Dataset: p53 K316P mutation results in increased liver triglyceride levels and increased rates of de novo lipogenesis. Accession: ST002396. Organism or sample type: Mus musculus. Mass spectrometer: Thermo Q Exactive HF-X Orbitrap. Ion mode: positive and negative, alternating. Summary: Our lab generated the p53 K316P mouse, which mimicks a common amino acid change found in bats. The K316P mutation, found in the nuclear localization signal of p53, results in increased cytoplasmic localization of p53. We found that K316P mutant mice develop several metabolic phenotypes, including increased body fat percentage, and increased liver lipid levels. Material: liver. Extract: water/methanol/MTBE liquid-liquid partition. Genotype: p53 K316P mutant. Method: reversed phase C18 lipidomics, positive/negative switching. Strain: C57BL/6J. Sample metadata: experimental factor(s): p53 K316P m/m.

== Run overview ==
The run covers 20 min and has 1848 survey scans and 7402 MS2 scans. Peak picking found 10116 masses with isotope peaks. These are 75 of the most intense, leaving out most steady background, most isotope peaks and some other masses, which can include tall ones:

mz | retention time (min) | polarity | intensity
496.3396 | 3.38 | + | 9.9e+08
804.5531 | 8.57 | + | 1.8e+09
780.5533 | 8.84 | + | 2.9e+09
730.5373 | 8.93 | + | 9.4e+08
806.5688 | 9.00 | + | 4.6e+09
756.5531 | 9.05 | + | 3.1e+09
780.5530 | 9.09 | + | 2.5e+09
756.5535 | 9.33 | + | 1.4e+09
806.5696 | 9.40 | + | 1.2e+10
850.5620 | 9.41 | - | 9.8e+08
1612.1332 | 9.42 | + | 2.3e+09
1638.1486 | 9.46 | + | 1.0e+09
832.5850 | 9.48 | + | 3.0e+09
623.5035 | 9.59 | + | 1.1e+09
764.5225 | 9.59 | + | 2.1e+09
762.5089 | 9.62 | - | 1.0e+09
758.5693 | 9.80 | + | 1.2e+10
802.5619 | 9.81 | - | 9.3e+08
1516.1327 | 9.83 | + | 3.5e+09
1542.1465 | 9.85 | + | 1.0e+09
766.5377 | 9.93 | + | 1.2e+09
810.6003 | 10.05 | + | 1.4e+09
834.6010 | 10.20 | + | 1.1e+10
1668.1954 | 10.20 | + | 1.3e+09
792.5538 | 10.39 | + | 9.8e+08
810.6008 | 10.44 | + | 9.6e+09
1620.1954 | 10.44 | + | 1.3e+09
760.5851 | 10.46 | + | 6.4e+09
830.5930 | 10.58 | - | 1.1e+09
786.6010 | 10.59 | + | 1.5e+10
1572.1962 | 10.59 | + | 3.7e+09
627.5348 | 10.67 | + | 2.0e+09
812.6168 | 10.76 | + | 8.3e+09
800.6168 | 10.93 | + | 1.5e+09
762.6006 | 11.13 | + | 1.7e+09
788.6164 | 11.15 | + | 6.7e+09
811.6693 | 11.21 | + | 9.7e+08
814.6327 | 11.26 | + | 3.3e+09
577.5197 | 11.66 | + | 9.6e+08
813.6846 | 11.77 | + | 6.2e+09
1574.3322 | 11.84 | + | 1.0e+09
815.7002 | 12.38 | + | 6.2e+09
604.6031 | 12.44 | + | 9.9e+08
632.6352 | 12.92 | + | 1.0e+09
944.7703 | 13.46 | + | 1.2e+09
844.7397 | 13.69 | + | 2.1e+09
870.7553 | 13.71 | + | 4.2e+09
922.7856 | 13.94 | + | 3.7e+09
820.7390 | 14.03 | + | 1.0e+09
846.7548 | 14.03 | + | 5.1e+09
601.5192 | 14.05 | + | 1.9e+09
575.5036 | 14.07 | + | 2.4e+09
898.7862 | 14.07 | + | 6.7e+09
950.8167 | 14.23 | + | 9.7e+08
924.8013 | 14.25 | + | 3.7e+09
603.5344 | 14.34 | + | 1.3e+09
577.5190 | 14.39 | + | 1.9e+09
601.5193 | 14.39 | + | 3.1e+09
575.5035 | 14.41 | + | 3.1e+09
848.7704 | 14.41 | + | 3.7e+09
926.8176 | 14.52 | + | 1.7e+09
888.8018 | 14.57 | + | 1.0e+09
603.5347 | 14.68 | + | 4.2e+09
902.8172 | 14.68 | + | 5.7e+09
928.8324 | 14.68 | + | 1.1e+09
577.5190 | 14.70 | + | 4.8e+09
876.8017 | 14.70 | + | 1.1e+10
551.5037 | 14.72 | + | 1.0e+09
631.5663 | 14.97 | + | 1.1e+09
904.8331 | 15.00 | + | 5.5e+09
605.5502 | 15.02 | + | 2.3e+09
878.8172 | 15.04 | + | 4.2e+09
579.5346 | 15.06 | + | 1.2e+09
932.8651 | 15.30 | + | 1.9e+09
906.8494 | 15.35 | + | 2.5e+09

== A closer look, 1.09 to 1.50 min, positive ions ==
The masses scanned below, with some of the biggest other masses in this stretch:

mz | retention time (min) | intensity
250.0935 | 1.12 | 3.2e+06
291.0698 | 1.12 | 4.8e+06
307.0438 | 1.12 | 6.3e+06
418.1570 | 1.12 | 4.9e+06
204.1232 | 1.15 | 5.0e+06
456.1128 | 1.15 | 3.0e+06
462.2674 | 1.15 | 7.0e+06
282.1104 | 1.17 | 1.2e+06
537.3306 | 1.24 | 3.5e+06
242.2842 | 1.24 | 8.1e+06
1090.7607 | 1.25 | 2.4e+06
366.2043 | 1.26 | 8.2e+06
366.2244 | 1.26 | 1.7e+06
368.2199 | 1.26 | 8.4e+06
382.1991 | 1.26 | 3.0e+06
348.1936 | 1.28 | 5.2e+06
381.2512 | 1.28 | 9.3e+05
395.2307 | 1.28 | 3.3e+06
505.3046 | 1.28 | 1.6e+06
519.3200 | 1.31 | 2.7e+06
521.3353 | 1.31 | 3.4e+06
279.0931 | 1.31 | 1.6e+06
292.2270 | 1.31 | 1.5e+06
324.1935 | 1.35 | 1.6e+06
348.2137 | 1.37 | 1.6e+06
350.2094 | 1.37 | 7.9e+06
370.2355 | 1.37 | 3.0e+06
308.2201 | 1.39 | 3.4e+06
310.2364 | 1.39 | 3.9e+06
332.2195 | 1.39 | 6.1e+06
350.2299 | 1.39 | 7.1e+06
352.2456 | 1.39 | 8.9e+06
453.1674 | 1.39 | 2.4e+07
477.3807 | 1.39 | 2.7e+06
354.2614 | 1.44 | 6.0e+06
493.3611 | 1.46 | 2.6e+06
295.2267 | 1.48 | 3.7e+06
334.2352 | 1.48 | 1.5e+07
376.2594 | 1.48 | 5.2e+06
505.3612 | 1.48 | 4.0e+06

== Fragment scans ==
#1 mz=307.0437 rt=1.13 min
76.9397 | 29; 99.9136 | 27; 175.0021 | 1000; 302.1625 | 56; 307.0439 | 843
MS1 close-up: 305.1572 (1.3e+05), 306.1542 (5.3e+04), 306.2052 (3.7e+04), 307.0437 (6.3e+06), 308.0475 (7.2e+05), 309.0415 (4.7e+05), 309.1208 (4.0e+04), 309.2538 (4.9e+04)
Tentatively Inosine, O=c1nc[nH]c2c1ncn2C1OC(CO)C(O)C1O or a related isomer (C10H12N4O5, [M+K]+). Estimated probability 0.52.
Possible structures for C10H12N4O5 [M+K]+ (probability):
  Inosine, O=c1nc[nH]c2c1ncn2C1OC(CO)C(O)C1O, p=41%
  other, p=59%
Annotated peaks:
  175.0021 = C5H4KN4O+
  307.0439 = C10H12KN4O5+ (precursor)

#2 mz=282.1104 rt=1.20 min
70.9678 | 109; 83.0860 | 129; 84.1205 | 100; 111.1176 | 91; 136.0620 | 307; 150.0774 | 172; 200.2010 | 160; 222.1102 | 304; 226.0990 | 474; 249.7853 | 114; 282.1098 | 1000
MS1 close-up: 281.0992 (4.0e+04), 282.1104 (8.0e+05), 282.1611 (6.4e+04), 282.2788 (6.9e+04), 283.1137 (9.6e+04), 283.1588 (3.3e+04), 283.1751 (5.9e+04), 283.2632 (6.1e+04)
Small ions: 111.1176 C8H15+, 83.0860 C6H11+. No formula scored well. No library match.

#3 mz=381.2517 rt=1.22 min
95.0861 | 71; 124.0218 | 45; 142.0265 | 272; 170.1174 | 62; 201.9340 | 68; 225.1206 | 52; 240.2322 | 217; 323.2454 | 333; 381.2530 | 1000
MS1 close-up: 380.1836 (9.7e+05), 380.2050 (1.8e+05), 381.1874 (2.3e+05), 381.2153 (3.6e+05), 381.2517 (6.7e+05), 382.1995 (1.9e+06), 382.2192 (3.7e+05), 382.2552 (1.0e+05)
Neutral losses: C2H8NO4P to 240.2322. Small ions: 95.0861 C7H11+. No formula scored well. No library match. The spectrum may be mixed.

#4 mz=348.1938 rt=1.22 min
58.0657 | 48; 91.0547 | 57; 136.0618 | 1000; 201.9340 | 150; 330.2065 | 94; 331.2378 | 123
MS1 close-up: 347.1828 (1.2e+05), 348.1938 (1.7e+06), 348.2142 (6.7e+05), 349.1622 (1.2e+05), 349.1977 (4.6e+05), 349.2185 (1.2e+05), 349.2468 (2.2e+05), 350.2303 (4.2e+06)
The ion is C18H31KNO3+. This ion alone may not settle the call.

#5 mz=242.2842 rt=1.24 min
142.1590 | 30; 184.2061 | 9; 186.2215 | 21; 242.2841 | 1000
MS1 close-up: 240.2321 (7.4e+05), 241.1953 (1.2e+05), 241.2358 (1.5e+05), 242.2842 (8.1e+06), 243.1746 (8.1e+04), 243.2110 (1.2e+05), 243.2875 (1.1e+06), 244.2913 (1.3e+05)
Likely Tetrabutylammonium, CCCC[N+](CCCC)(CCCC)CCCC (C16H36N, [M]+). Estimated probability 0.87.
Possible structures for C16H36N [M]+ (probability):
  Tetrabutylammonium, CCCC[N+](CCCC)(CCCC)CCCC, p=87%
  other, p=13%
Annotated peaks:
  142.1590 = C9H20N+
  184.2061 = C12H26N+ (C4H10 lost)
  186.2215 = C12H28N+ (C4H8 lost)
  242.2841 = C16H36N+ (precursor)

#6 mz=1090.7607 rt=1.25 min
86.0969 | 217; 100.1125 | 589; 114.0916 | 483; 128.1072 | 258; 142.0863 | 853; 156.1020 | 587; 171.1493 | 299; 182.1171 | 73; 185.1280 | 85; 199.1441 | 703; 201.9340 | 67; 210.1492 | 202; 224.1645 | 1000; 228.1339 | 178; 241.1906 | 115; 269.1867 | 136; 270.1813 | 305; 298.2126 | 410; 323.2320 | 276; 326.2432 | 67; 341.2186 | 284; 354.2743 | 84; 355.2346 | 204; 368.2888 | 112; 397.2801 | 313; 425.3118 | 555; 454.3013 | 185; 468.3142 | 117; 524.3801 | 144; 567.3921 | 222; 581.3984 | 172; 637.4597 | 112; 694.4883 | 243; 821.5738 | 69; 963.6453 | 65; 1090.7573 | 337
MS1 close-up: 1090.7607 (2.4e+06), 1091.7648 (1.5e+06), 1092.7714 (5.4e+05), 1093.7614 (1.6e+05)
Likely formula C55H99N11O11 ([M+H]+, ion C55H100N11O11+). Estimated probability 0.78.
Possible structures for C55H99N11O11 [M+H]+ (probability):
  CCC1NC(=O)CN(C)C(=O)C(C(C)C)N(C)C(=O)C(CC(C)C)N(C)C(=O)C(CC(C)C)N(C)C(=O)C(C)NC(=O)C(C)NC(=O)C(CC(C)C)N(C)C(=O)C(C(C)C)NC(=O)C(CC(C)C)N(C)C(=O)CN(C)C1=O, p=17%
  other, p=83%
Annotated peaks:
  86.0969 = C5H12N+
  100.1125 = C6H14N+
  114.0916 = C6H12NO+
  128.1072 = C7H14NO+
  142.0863 = C7H12NO2+
  156.1020 = C8H14NO2+
  171.1493 = C9H19N2O+
  199.1441 = C10H19N2O2+
  210.1492 = C12H20NO2+
  224.1645 = C13H22NO2+
  228.1339 = C8H16N6O2+•
  269.1867 = C14H25N2O3+
  270.1813 = C13H24N3O3+
  323.2320 = C14H27N8O+
  326.2432 = C13H28N9O+
  354.2743 = C15H32N9O+
  1090.7573 = C55H100N11O11+ (precursor)

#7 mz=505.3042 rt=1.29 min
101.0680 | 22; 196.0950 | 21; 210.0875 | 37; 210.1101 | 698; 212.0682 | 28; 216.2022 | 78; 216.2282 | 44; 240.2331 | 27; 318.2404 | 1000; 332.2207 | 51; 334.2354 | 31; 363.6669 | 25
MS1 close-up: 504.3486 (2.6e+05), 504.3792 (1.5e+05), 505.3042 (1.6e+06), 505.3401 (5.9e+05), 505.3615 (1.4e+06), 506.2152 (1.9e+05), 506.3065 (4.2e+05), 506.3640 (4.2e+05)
Tentative formulas, best first: C29H42N2NaO4+ 0.19. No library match. The spectrum may be mixed.

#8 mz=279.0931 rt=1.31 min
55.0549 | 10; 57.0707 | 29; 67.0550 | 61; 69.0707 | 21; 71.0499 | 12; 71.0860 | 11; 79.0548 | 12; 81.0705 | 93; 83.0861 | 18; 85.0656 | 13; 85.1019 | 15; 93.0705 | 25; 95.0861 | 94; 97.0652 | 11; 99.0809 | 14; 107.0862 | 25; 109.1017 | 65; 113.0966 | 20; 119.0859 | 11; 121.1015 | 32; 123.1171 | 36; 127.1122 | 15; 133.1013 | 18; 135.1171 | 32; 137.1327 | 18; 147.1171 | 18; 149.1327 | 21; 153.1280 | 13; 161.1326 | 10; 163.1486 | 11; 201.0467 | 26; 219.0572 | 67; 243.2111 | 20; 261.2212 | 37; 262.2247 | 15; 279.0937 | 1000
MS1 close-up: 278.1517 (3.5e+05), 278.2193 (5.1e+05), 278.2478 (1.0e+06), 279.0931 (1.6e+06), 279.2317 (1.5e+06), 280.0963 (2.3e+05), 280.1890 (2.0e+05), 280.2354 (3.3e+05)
The ion is C18H16OP+. The spectrum may be mixed.

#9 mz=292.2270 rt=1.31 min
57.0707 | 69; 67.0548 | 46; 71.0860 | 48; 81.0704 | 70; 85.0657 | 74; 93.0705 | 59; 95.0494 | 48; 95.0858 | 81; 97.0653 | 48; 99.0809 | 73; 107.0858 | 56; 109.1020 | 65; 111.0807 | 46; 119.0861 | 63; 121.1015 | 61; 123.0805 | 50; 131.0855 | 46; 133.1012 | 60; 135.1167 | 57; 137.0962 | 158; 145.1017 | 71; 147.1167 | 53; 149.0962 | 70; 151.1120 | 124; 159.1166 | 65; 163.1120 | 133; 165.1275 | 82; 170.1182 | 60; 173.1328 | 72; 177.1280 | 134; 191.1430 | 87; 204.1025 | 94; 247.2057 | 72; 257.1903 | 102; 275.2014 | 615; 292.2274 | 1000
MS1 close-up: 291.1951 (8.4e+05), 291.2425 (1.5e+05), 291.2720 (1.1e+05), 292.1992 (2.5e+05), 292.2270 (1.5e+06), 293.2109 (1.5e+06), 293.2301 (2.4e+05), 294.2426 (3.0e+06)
Best ion formula, uncertain: C18H30NO2+. Estimated probability 0.79.
Annotated peaks:
  57.0707 = C4H9+
  67.0548 = C5H7+
  71.0860 = C5H11+
  81.0704 = C6H9+
  85.0657 = C5H9O+
  93.0705 = C7H9+
  95.0494 = C6H7O+
  95.0858 = C7H11+
  97.0653 = C6H9O+
  99.0809 = C6H11O+
  107.0858 = C8H11+
  109.1020 = C8H13+
  111.0807 = C7H11O+
  119.0861 = C9H11+
  121.1015 = C9H13+
  123.0805 = C8H11O+
  131.0855 = C10H11+
  133.1012 = C10H13+
  135.1167 = C10H15+
  137.0962 = C9H13O+
  145.1017 = C11H13+
  147.1167 = C11H15+
  149.0962 = C10H13O+
  151.1120 = C10H15O+
  159.1166 = C12H15+
  163.1120 = C11H15O+
  165.1275 = C11H17O+
  170.1182 = C9H16NO2+
  173.1328 = C13H17+
  177.1280 = C12H17O+
  191.1430 = C13H19O+
  247.2057 = C17H27O+ (CH3NO lost)
  257.1903 = C18H25O+ (H2O + NH3 lost)
  275.2014 = C18H27O2+ (NH3 lost)
  292.2274 = C18H30NO2+ (precursor)

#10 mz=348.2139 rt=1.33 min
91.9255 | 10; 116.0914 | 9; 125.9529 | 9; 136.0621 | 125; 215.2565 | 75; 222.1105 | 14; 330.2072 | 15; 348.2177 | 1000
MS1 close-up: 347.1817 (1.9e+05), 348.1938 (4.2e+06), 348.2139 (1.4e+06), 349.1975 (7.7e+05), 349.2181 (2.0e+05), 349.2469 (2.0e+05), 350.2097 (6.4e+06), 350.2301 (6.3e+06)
Best ion formula, uncertain: C18H31NNaO4+. This ion alone may not settle the call. The spectrum may be mixed.

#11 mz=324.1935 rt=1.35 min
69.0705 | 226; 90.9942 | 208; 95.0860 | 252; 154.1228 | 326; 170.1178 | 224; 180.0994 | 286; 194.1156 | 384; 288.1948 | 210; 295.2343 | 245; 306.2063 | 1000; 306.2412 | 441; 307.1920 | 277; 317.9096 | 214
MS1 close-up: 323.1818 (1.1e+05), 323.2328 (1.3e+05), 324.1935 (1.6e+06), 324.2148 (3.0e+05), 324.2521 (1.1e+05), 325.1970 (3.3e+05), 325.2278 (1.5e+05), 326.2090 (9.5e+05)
Small ions: 95.0860 C7H11+, 69.0705 C5H9+. No formula scored well. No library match.

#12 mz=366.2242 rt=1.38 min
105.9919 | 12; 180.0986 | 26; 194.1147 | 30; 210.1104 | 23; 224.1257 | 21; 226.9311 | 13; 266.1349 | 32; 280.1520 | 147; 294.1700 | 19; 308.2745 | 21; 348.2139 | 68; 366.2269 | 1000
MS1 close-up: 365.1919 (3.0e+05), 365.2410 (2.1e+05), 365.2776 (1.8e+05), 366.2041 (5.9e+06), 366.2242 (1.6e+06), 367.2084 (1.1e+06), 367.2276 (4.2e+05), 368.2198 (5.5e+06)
Likely formula C18H33NO5 ([M+Na]+, ion C18H33NNaO5+). Estimated probability 0.84. The spectrum may be mixed.
Annotated peaks:
  210.1104 = C9H17NNaO3+
  224.1257 = C10H19NNaO3+
  280.1520 = C13H23NNaO4+ (C5H10O lost)
  366.2269 = C18H33NNaO5+ (precursor)

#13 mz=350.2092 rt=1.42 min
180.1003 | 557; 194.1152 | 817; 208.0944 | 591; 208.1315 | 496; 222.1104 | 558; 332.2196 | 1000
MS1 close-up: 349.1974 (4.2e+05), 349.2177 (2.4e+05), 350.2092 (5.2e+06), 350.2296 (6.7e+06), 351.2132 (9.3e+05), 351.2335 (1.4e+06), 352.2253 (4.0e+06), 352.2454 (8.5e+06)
The ion is C18H33KNO3+. This ion alone may not settle the call. The spectrum may be mixed.

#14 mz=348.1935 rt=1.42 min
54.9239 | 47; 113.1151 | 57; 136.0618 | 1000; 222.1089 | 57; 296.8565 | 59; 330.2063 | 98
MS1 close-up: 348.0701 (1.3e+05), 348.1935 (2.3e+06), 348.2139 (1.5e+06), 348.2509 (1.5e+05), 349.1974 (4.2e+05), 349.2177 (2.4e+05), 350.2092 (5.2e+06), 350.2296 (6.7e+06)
The ion is C18H31KNO3+. This ion alone may not settle the call.

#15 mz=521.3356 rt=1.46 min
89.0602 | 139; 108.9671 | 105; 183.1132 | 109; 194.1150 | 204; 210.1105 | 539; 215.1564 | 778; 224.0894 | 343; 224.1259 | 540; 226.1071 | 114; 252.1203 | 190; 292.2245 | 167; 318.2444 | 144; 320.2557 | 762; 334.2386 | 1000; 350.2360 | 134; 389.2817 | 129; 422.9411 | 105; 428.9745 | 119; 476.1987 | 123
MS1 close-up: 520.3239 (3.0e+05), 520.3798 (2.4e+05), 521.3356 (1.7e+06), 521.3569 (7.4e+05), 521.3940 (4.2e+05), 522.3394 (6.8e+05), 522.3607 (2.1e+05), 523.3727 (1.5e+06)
Small ions: 89.0602 C4H9O2+. Tentative formulas, best first: C25H50N2O7P+ 0.29. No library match.

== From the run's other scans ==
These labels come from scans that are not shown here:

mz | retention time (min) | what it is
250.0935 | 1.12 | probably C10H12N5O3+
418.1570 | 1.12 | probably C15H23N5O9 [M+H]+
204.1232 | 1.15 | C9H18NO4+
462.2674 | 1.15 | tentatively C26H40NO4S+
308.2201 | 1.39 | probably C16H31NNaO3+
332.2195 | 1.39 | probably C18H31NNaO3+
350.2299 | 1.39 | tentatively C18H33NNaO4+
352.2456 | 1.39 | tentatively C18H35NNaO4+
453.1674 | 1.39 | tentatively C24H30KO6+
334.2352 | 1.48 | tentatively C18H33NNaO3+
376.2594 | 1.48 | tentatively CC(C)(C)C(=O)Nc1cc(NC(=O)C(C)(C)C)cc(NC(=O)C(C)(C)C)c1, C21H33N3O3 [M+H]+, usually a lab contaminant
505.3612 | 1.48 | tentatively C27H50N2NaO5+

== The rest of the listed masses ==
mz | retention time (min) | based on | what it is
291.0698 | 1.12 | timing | probably [M+Na]+ of the molecule that gives 307.0438 (tentatively Inosine or an isomer)
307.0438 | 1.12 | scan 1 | tentatively Inosine or an isomer, C10H12N4O5 [M+K]+
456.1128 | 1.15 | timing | probably [M+K]+ of the molecule that gives 418.1570 (C15H23N5O9)
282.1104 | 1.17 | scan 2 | unassigned
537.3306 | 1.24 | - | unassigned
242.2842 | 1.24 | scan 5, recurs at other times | likely Tetrabutylammonium, C16H36N [M]+, usually a lab contaminant (perhaps background, or a peak's tail)
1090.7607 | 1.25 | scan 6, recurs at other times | probably C55H99N11O11 [M+H]+ (perhaps background, or a peak's tail)
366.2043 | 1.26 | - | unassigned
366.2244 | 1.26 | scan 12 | probably C18H33NO5 [M+Na]+ (the spectrum may be mixed)
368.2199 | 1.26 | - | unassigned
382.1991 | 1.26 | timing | probably [M+K]+ of the molecule that gives 366.2244 (C18H33NO5)
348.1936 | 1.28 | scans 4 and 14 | probably C18H31KNO3+
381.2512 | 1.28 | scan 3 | unassigned
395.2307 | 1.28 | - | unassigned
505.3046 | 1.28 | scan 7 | unassigned
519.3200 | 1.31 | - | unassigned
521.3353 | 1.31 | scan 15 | unassigned
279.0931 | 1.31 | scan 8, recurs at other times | probably C18H16OP+ (the spectrum may be mixed) (perhaps background, or a peak's tail)
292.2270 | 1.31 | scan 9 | tentatively C18H30NO2+
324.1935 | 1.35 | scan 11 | unassigned
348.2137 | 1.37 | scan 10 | tentatively C18H31NNaO4+ (the spectrum may be mixed)
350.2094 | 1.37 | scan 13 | probably C18H33KNO3+ (the spectrum may be mixed)
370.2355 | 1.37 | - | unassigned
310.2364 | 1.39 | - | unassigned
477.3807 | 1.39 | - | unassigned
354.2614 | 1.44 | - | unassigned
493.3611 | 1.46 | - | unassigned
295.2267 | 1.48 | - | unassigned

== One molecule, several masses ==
- At 1.12 min, 2 masses probably come from one molecule, tentatively Inosine or an isomer (C10H12N4O5): 307.0438 [M+K]+ and 291.0698 [M+Na]+.
- At 1.12 min, 2 masses probably come from one molecule, C15H23N5O9: 418.1570 [M+H]+ and 456.1128 [M+K]+.
- At 1.26 min, 2 masses probably come from one molecule, C18H33NO5: 366.2244 [M+Na]+ and 382.1991 [M+K]+.